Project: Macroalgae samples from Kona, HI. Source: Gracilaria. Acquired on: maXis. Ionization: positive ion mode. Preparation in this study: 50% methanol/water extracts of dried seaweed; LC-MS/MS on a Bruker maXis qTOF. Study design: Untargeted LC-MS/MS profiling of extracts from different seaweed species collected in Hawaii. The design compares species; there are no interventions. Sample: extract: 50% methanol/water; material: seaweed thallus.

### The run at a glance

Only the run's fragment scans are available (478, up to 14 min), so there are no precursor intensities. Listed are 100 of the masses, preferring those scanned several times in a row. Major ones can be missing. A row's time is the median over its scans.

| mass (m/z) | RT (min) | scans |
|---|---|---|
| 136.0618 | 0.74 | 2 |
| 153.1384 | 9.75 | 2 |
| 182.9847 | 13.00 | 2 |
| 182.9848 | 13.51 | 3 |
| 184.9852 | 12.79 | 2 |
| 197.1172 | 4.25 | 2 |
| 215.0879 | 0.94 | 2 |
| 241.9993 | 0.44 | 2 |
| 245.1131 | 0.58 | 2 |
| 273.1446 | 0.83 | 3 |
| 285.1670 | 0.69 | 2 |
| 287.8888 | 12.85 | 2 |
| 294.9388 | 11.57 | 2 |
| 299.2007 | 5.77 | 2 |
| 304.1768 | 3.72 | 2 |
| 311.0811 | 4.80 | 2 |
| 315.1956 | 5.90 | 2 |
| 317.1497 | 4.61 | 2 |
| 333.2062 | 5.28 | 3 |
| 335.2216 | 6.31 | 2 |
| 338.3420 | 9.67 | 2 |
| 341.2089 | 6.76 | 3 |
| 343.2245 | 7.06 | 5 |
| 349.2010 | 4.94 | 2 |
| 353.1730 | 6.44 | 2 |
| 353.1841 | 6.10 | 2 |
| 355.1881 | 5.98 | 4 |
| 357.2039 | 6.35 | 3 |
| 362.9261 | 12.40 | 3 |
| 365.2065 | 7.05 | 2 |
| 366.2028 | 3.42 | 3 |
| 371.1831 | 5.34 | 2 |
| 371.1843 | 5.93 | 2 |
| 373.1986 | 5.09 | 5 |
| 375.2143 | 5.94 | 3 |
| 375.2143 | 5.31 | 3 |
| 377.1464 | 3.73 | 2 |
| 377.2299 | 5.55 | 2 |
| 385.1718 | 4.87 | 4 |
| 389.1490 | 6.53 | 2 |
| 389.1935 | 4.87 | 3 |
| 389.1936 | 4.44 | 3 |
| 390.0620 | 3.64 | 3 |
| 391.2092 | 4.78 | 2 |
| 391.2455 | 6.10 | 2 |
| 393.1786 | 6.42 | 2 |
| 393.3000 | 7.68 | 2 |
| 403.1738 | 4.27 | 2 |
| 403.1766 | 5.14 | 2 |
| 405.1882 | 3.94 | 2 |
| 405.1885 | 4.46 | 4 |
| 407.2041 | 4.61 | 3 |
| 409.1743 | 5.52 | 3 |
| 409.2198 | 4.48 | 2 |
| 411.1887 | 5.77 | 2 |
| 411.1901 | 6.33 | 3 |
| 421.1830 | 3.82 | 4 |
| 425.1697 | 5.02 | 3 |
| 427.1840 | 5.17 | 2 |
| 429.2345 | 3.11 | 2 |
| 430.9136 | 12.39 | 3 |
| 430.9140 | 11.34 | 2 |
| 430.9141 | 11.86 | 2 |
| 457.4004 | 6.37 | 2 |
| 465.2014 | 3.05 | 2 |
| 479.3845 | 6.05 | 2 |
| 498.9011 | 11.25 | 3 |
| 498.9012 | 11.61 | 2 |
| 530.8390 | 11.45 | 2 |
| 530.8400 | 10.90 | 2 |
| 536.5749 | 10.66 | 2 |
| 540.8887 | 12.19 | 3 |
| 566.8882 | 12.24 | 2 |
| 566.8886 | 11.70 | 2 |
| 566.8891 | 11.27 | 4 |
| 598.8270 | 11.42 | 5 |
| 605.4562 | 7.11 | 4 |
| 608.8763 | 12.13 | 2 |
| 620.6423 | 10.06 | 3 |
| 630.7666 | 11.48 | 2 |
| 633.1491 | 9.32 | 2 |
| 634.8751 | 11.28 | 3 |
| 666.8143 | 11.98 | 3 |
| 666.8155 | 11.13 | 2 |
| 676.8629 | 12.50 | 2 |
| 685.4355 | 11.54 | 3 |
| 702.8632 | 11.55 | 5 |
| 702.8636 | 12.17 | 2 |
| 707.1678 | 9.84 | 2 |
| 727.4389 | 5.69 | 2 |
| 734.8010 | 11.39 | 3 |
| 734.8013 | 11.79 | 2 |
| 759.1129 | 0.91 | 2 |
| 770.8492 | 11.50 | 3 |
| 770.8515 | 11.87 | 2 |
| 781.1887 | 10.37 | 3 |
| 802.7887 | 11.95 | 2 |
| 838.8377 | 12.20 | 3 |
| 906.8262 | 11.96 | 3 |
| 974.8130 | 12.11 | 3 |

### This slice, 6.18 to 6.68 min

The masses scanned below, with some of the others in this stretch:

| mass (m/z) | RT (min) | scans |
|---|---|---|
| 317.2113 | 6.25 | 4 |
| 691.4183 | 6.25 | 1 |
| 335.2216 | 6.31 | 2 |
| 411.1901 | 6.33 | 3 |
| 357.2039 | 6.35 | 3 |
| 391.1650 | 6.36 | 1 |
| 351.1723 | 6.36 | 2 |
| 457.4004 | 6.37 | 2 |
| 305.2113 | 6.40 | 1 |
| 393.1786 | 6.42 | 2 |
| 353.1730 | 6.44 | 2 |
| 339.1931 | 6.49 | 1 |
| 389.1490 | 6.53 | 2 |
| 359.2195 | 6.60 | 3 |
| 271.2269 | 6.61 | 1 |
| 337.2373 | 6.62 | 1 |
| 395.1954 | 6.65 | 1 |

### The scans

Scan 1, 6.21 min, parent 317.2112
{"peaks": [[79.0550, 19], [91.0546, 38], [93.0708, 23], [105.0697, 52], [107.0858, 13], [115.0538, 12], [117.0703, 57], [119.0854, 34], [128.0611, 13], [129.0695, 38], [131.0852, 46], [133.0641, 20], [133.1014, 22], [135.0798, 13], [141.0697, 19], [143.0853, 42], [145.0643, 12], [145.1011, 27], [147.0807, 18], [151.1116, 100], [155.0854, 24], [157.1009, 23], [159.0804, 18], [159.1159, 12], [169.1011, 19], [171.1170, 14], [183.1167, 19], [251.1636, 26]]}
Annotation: The ion is C20H29O3+. Estimated probability 1.00.
Annotated peaks:
- 251.1636 C15H23O3+ loss of C5H6
- 183.1167 C14H15+
- 171.1170 C13H15+
- 169.1011 C13H13+
- 159.0804 C11H11O+
- 157.1009 C12H13+
- 155.0854 C12H11+
- 151.1116 C10H15O+
- 147.0807 C10H11O+
- 145.1011 C11H13+
- 145.0643 C10H9O+
- 143.0853 C11H11+
- 141.0697 C11H9+
- 135.0798 C9H11O+
- 133.1014 C10H13+
- 133.0641 C9H9O+
- 131.0852 C10H11+
- 129.0695 C10H9+
- 119.0854 C9H11+
- 117.0703 C9H9+
- 115.0538 C9H7+
- 107.0858 C8H11+
- 105.0697 C8H9+
- 93.0708 C7H9+
- 91.0546 C7H7+
- 79.0550 C6H7+

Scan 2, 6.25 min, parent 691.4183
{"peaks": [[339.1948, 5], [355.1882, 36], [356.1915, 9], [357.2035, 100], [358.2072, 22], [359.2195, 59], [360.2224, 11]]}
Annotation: Tentative composition C40H60NaO8+. Estimated probability 0.79.
Annotated peaks:
- 359.2195 C20H32NaO4+
- 357.2035 C20H30NaO4+
- 355.1882 C20H28NaO4+

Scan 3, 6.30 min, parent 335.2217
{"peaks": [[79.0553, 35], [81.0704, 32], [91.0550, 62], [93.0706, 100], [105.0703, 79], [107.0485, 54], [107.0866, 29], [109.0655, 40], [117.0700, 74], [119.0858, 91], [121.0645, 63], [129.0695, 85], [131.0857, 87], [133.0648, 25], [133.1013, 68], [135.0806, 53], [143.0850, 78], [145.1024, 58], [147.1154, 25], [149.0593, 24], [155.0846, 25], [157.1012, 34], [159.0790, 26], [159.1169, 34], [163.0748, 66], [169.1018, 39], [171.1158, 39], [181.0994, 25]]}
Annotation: Likely formula C20H30O4 ([M+H]+, ion C20H31O4+). Estimated probability 0.75.
Annotated peaks:
- 169.1018 C13H13+
- 163.0748 C10H11O2+
- 159.1169 C12H15+
- 157.1012 C12H13+
- 149.0593 C9H9O2+
- 143.0850 C11H11+
- 135.0806 C9H11O+
- 133.1013 C10H13+
- 133.0648 C9H9O+
- 131.0857 C10H11+
- 129.0695 C10H9+
- 121.0645 C8H9O+
- 119.0858 C9H11+
- 117.0700 C9H9+
- 109.0655 C7H9O+
- 107.0866 C8H11+
- 107.0485 C7H7O+
- 105.0703 C8H9+
- 93.0706 C7H9+
- 91.0550 C7H7+
- 81.0704 C6H9+
- 79.0553 C6H7+
Ranked candidates for C20H30O4 [M+H]+:
- 22% Prostaglandin J2, CCCCCC(O)C=CC1C(=O)C=CC1CC=CCCCC(=O)O
- 78% something else

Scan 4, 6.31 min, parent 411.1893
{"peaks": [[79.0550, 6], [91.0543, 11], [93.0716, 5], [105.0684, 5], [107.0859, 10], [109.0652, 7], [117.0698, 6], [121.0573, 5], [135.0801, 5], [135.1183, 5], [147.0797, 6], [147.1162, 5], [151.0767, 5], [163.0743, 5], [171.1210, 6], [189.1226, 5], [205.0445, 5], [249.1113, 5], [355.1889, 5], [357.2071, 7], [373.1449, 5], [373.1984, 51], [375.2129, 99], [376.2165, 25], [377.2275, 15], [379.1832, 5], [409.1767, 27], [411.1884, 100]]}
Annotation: Neutral losses: HCl to 375.2129. Fragments with one fitting formula: 117.0698 C9H9+, 109.0652 C7H9O+, 107.0859 C8H11+, 91.0543 C7H7+, 79.0550 C6H7+.

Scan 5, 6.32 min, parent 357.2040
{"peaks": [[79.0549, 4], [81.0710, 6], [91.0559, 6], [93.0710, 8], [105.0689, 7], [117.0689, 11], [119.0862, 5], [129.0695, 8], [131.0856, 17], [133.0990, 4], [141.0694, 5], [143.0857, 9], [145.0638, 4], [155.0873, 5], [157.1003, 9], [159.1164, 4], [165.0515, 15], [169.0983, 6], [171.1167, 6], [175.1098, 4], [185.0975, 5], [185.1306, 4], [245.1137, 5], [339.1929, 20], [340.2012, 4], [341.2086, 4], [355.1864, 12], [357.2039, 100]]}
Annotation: Appears at about the same time as scan 3, and together they fit one molecule, C20H30O4, as [M+H]+ there and [M+Na]+ here. That would make the ion C20H30NaO4+.
Annotated peaks:
- 357.2039 C20H30NaO4+ precursor
- 340.2012 C20H29NaO3+•
- 339.1929 C20H28NaO3+ loss of H2O
- 175.1098 C10H16NaO+
- 171.1167 C13H15+
- 165.0515 C7H10NaO3+
- 159.1164 C12H15+
- 143.0857 C11H11+
- 141.0694 C11H9+
- 131.0856 C10H11+
- 129.0695 C10H9+
- 119.0862 C9H11+
- 81.0710 C6H9+
- 79.0549 C6H7+

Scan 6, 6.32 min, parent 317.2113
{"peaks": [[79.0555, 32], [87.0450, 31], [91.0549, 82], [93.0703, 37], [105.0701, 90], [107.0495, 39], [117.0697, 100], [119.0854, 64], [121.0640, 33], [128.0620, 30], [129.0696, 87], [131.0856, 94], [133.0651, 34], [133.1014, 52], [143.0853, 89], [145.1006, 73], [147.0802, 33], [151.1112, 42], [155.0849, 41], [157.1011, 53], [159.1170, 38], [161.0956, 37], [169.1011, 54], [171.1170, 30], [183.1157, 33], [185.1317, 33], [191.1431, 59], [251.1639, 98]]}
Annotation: Elutes with scan 3, and together they fit one molecule, C20H30O4, as [M+H]+ there and [M+H-H2O]+ here. That would make the ion C20H29O3+.
Annotated peaks:
- 251.1639 C15H23O3+ loss of C5H6
- 191.1431 C13H19O+
- 171.1170 C13H15+
- 169.1011 C13H13+
- 161.0956 C11H13O+
- 159.1170 C12H15+
- 157.1011 C12H13+
- 155.0849 C12H11+
- 151.1112 C10H15O+
- 147.0802 C10H11O+
- 145.1006 C11H13+
- 143.0853 C11H11+
- 133.1014 C10H13+
- 133.0651 C9H9O+
- 131.0856 C10H11+
- 129.0696 C10H9+
- 128.0620 C10H8+•
- 121.0640 C8H9O+
- 119.0854 C9H11+
- 117.0697 C9H9+
- 107.0495 C7H7O+
- 105.0701 C8H9+
- 93.0703 C7H9+
- 91.0549 C7H7+
- 87.0450 C4H7O2+

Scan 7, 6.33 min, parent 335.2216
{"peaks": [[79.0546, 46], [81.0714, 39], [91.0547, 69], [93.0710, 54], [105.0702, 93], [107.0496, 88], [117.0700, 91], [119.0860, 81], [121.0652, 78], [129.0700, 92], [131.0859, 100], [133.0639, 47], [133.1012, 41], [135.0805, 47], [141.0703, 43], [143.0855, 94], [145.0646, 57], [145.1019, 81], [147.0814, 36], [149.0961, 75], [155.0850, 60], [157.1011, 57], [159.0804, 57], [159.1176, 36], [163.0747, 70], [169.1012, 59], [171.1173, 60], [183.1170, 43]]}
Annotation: Likely formula C20H30O4 ([M+H]+, ion C20H31O4+). Estimated probability 0.75.
Annotated peaks:
- 183.1170 C14H15+
- 171.1173 C13H15+
- 169.1012 C13H13+
- 163.0747 C10H11O2+
- 159.1176 C12H15+
- 159.0804 C11H11O+
- 157.1011 C12H13+
- 155.0850 C12H11+
- 149.0961 C10H13O+
- 147.0814 C10H11O+
- 145.1019 C11H13+
- 145.0646 C10H9O+
- 143.0855 C11H11+
- 141.0703 C11H9+
- 135.0805 C9H11O+
- 133.1012 C10H13+
- 131.0859 C10H11+
- 129.0700 C10H9+
- 121.0652 C8H9O+
- 119.0860 C9H11+
- 117.0700 C9H9+
- 107.0496 C7H7O+
- 105.0702 C8H9+
- 93.0710 C7H9+
- 91.0547 C7H7+
- 79.0546 C6H7+
Ranked candidates for C20H30O4 [M+H]+:
- 23% Prostaglandin J2, CCCCCC(O)C=CC1C(=O)C=CC1CC=CCCCC(=O)O
- 77% something else

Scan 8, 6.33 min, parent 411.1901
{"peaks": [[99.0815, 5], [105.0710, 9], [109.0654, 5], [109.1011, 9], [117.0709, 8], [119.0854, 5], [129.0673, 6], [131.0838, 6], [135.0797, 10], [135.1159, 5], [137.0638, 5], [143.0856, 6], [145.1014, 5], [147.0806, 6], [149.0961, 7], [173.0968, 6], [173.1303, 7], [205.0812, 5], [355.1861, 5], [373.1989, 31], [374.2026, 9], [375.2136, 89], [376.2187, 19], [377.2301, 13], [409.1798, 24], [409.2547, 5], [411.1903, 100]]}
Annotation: Tentative composition C20H33ClNaO5+. This ion alone may not settle the call. Estimated probability 0.69.
Annotated peaks:
- 411.1903 C20H33ClNaO5+ precursor
- 375.2136 C20H32NaO5+ loss of HCl
- 173.0968 C12H13O+
- 149.0961 C10H13O+
- 147.0806 C10H11O+
- 145.1014 C11H13+
- 143.0856 C11H11+
- 135.0797 C9H11O+
- 119.0854 C9H11+
- 117.0709 C9H9+
- 109.1011 C8H13+
- 109.0654 C7H9O+
- 105.0710 C8H9+
- 99.0815 C6H11O+

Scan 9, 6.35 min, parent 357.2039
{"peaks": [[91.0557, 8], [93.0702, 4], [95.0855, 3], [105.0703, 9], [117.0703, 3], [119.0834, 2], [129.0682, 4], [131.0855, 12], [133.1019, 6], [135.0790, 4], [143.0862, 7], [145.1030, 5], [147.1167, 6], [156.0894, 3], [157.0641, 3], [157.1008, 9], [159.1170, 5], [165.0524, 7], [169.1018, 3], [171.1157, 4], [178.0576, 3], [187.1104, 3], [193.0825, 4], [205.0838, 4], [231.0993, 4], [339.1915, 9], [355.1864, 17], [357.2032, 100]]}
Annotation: Elutes with scan 3, and the two masses fit one molecule, C20H30O4, as [M+H]+ there and [M+Na]+ here. That would make the ion C20H30NaO4+.
Annotated peaks:
- 357.2032 C20H30NaO4+ precursor
- 231.0993 C12H16NaO3+
- 205.0838 C10H14NaO3+
- 187.1104 C11H16NaO+
- 169.1018 C13H13+
- 165.0524 C7H10NaO3+
- 159.1170 C12H15+
- 157.1008 C12H13+
- 157.0641 C11H9O+
- 147.1167 C11H15+
- 143.0862 C11H11+
- 135.0790 C7H12NaO+
- 133.1019 C10H13+
- 131.0855 C10H11+
- 117.0703 C9H9+
- 105.0703 C8H9+
- 95.0855 C7H11+
- 93.0702 C7H9+

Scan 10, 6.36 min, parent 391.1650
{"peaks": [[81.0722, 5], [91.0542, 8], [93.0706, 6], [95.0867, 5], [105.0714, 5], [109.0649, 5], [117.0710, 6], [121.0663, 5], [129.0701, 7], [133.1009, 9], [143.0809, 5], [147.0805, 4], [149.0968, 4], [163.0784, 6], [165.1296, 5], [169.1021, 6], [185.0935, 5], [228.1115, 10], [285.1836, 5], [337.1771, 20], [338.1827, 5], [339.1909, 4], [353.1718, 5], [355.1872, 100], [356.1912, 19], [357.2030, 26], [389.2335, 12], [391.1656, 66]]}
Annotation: Tentative composition C20H29ClNaO4+. Estimated probability 0.55.
Annotated peaks:
- 391.1656 C20H29ClNaO4+ precursor
- 355.1872 C20H28NaO4+ loss of HCl
- 285.1836 C17H26NaO2+
- 228.1115 C13H17NaO2+•
- 185.0935 C11H14NaO+
- 169.1021 C13H13+
- 149.0968 C10H13O+
- 147.0805 C10H11O+
- 133.1009 C10H13+
- 129.0701 C10H9+
- 117.0710 C9H9+
- 109.0649 C7H9O+
- 93.0706 C7H9+
- 91.0542 C7H7+

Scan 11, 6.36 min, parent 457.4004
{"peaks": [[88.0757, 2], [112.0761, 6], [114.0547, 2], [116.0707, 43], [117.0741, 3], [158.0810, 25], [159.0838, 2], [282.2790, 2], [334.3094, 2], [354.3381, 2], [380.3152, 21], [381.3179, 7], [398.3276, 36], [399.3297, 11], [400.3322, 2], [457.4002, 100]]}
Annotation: Neutral losses: C3H9N to 398.3276. Fragments with one fitting formula: 116.0707 C5H10NO2+, 112.0761 C6H10NO+. Ranked ion formulas (unconfirmed): C26H53N2O4+, score 0.49.

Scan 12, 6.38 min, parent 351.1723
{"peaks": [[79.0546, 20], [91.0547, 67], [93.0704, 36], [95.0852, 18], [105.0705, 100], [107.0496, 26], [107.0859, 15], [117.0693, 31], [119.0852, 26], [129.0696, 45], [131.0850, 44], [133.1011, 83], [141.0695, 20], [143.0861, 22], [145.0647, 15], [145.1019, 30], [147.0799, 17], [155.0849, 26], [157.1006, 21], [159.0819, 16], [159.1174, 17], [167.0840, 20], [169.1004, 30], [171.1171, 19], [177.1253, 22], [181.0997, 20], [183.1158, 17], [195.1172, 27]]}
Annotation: Tentative composition C20H28ClO3+. Estimated probability 0.70.
Annotated peaks:
- 181.0997 C8H18ClO2+
- 171.1171 C13H15+
- 167.0840 C7H16ClO2+
- 159.1174 C12H15+
- 157.1006 C12H13+
- 155.0849 C12H11+
- 147.0799 C10H11O+
- 145.1019 C11H13+
- 145.0647 C10H9O+
- 143.0861 C11H11+
- 141.0695 C11H9+
- 133.1011 C10H13+
- 131.0850 C10H11+
- 129.0696 C10H9+
- 119.0852 C9H11+
- 117.0693 C9H9+
- 107.0859 C8H11+
- 107.0496 C7H7O+
- 105.0705 C8H9+
- 95.0852 C7H11+
- 93.0704 C7H9+
- 91.0547 C7H7+
- 79.0546 C6H7+

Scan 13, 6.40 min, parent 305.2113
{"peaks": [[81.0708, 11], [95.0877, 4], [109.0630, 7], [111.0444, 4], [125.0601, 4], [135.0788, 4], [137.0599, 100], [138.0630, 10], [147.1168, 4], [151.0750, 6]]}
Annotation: Likely formula C19H28O3 ([M+H]+, ion C19H29O3+). Estimated probability 0.88.
Annotated peaks:
- 151.0750 C9H11O2+
- 147.1168 C11H15+
- 137.0599 C8H9O2+
- 125.0601 C7H9O2+
- 111.0444 C6H7O2+
- 81.0708 C6H9+
Ranked candidates for C19H28O3 [M+H]+:
- 13% [8]-Shogaol, CCCCCCCC=CC(=O)CCc1ccc(O)c(OC)c1
- 87% something else

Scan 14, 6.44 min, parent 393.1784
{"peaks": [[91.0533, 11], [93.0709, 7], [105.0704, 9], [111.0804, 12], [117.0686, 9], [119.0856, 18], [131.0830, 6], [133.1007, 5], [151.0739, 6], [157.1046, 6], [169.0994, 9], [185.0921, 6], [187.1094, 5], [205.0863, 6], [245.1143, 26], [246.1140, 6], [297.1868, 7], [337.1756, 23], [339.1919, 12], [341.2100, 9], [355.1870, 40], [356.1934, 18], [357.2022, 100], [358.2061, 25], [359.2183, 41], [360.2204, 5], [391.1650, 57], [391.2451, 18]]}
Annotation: Neutral losses: HCl to 357.2022. Fragments with one fitting formula: 133.1007 C10H13+, 119.0856 C9H11+, 105.0704 C8H9+.

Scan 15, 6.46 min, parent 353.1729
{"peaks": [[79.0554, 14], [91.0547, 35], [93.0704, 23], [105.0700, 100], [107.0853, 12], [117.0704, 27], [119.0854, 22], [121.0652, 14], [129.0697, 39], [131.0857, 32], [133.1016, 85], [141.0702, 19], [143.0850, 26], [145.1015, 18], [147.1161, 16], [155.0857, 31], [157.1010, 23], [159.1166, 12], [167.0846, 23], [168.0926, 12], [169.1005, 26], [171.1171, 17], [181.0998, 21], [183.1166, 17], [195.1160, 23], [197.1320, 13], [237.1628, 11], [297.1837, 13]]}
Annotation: The ion is best explained as C22H25O4+.
Annotated peaks:
- 197.1320 C15H17+
- 183.1166 C14H15+
- 171.1171 C13H15+
- 169.1005 C13H13+
- 159.1166 C12H15+
- 157.1010 C12H13+
- 155.0857 C12H11+
- 147.1161 C11H15+
- 145.1015 C11H13+
- 143.0850 C11H11+
- 141.0702 C11H9+
- 133.1016 C10H13+
- 131.0857 C10H11+
- 129.0697 C10H9+
- 121.0652 C8H9O+
- 119.0854 C9H11+
- 117.0704 C9H9+
- 107.0853 C8H11+
- 105.0700 C8H9+
- 93.0704 C7H9+
- 91.0547 C7H7+

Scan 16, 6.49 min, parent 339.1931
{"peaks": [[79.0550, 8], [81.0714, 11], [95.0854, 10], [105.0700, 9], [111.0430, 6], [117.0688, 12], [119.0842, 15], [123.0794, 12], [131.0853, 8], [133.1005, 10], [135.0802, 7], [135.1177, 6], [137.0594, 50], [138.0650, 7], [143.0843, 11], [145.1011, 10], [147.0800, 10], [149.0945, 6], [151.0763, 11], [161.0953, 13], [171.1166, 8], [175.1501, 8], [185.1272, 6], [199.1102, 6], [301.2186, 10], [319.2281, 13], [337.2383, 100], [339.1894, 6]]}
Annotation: Likely formula C20H28O3 ([M+Na]+, ion C20H28NaO3+).

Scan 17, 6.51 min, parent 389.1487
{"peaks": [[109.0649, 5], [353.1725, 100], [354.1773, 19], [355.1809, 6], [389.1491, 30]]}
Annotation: Neutral losses: HCl to 353.1725. Fragments with one fitting formula: 109.0649 C7H9O+.

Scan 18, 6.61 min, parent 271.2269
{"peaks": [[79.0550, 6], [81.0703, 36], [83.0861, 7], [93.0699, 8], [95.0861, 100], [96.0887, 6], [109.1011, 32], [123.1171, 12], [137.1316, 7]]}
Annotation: Likely formula C16H30O3 ([M+H]+, ion C16H31O3+). Estimated probability 0.84.
Annotated peaks:
- 123.1171 C9H15+
- 109.1011 C8H13+
- 95.0861 C7H11+
- 93.0699 C7H9+
- 83.0861 C6H11+
- 81.0703 C6H9+
- 79.0550 C6H7+

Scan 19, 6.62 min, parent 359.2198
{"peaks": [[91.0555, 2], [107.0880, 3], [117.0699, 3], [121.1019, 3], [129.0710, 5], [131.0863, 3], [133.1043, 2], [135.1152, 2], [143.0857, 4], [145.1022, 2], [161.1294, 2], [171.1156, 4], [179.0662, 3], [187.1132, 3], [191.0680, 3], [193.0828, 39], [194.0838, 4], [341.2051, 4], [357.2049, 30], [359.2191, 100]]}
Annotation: The ion is C20H32NaO4+. Estimated probability 0.92.
Annotated peaks:
- 359.2191 C20H32NaO4+ precursor
- 193.0828 C9H14NaO3+
- 191.0680 C9H12NaO3+
- 145.1022 C11H13+
- 143.0857 C11H11+
- 131.0863 C10H11+
- 129.0710 C10H9+
- 121.1019 C9H13+
- 117.0699 C9H9+

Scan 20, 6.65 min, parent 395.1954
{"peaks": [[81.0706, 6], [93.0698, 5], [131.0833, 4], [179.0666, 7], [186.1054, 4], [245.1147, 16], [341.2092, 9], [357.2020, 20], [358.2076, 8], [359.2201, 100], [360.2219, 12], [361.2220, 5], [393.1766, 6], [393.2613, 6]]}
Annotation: Likely formula C20H33ClO4 ([M+Na]+, ion C20H33ClNaO4+). Estimated probability 0.94.
Annotated peaks:
- 359.2201 C20H32NaO4+ loss of HCl
- 245.1147 C13H18NaO3+
- 93.0698 C7H9+
- 81.0706 C6H9+

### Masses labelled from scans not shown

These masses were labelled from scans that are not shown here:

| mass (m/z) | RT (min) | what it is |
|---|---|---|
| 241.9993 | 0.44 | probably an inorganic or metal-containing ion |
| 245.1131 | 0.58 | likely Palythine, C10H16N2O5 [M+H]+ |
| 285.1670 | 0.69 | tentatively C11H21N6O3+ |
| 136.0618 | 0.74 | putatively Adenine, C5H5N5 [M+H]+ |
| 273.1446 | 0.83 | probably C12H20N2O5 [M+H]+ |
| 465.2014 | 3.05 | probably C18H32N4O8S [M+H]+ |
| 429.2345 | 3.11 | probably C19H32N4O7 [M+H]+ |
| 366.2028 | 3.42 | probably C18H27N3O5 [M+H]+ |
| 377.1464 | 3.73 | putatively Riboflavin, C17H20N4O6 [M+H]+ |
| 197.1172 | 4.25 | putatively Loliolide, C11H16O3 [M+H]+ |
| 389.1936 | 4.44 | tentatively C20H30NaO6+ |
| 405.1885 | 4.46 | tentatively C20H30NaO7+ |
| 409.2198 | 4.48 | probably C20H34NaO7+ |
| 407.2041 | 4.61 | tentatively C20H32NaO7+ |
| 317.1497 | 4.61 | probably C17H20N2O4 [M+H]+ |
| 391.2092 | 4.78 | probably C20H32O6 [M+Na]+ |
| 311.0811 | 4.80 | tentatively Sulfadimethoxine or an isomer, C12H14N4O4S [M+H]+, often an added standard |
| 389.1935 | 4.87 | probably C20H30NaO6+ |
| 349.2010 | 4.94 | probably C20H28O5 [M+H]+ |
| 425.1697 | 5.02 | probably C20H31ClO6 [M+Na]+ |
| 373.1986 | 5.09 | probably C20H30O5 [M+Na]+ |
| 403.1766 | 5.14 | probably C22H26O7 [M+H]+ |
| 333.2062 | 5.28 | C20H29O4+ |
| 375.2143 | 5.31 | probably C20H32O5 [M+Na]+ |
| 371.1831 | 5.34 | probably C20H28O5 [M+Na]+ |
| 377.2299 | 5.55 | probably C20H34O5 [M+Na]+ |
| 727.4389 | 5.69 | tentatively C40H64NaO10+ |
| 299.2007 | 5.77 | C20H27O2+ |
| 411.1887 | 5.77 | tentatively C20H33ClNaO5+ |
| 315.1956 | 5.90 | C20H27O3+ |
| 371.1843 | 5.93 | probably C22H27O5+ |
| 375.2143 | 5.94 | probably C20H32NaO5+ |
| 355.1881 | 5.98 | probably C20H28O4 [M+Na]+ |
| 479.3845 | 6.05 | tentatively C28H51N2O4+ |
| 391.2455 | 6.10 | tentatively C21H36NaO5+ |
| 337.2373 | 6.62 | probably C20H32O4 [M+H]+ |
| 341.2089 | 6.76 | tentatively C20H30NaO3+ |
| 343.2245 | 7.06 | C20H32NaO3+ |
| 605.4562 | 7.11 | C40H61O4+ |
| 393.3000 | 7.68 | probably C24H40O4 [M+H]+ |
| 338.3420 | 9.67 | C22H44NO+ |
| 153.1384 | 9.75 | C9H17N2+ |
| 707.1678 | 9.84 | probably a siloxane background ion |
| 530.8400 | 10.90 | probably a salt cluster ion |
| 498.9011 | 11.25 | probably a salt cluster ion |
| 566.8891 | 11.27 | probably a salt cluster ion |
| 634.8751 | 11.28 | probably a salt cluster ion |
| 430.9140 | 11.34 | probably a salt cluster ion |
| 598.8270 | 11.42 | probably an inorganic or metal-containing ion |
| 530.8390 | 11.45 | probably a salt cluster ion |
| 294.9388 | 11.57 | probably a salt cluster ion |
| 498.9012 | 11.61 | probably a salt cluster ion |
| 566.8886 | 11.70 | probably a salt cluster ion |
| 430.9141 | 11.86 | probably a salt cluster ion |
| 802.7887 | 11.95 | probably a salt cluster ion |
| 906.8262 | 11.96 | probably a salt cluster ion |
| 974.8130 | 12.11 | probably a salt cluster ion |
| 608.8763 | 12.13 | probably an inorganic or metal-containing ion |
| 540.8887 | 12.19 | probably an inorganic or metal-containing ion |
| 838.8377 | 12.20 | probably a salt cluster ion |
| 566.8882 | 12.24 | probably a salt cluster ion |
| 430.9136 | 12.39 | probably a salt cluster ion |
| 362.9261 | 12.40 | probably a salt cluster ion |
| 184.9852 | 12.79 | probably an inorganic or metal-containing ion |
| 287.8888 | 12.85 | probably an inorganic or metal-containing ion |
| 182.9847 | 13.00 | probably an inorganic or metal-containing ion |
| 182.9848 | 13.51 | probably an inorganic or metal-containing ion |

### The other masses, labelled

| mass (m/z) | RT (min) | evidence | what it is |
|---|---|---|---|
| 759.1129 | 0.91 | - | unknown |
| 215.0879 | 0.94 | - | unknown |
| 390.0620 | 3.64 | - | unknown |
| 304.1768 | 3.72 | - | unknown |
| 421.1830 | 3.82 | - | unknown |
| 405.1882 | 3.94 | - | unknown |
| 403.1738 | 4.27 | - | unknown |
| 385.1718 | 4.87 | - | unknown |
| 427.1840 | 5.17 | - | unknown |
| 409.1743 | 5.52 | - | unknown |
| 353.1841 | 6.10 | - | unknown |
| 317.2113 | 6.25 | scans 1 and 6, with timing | probably [M+H-H2O]+ of the molecule that gives 335.2216 (C20H30O4) |
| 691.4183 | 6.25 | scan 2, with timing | probably [2M+Na]+ of the molecule that gives 335.2216 (C20H30O4) |
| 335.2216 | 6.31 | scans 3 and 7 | probably C20H30O4 [M+H]+ |
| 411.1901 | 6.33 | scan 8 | tentatively C20H33ClNaO5+ |
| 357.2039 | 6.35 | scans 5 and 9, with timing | probably [M+Na]+ of the molecule that gives 335.2216 (C20H30O4) |
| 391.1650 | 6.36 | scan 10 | tentatively C20H29ClNaO4+ |
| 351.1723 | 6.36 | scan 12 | tentatively C20H28ClO3+ |
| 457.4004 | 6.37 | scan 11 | unknown |
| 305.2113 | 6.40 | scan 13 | probably C19H28O3 [M+H]+ |
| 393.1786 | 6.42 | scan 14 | unknown |
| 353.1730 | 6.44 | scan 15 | C22H25O4+ |
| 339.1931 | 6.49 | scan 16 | probably C20H28O3 [M+Na]+ |
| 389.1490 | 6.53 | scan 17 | unknown |
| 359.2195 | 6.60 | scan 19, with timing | probably [M+Na]+ of the molecule that gives 337.2373 (C20H32O4) |
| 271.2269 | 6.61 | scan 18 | probably C16H30O3 [M+H]+ |
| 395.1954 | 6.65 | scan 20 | probably C20H33ClO4 [M+Na]+ |
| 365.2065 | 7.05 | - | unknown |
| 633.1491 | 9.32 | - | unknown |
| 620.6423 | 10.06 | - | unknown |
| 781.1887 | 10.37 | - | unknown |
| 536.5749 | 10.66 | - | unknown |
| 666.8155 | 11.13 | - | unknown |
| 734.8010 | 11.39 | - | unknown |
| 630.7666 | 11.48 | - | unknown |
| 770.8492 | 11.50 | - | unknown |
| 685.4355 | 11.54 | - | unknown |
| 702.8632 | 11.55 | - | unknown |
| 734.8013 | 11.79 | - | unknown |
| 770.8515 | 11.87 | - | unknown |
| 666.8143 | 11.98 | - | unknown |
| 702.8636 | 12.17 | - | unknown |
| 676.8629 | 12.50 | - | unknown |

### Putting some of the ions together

- At 6.31 min, 4 masses probably come from one molecule, C20H30O4: 335.2216 [M+H]+, 357.2039 [M+Na]+, 317.2113 [M+H-H2O]+ and 691.4183 [2M+Na]+.
- At 6.62 min, 2 masses probably come from one molecule, C20H32O4: 337.2373 [M+H]+ and 359.2195 [M+Na]+.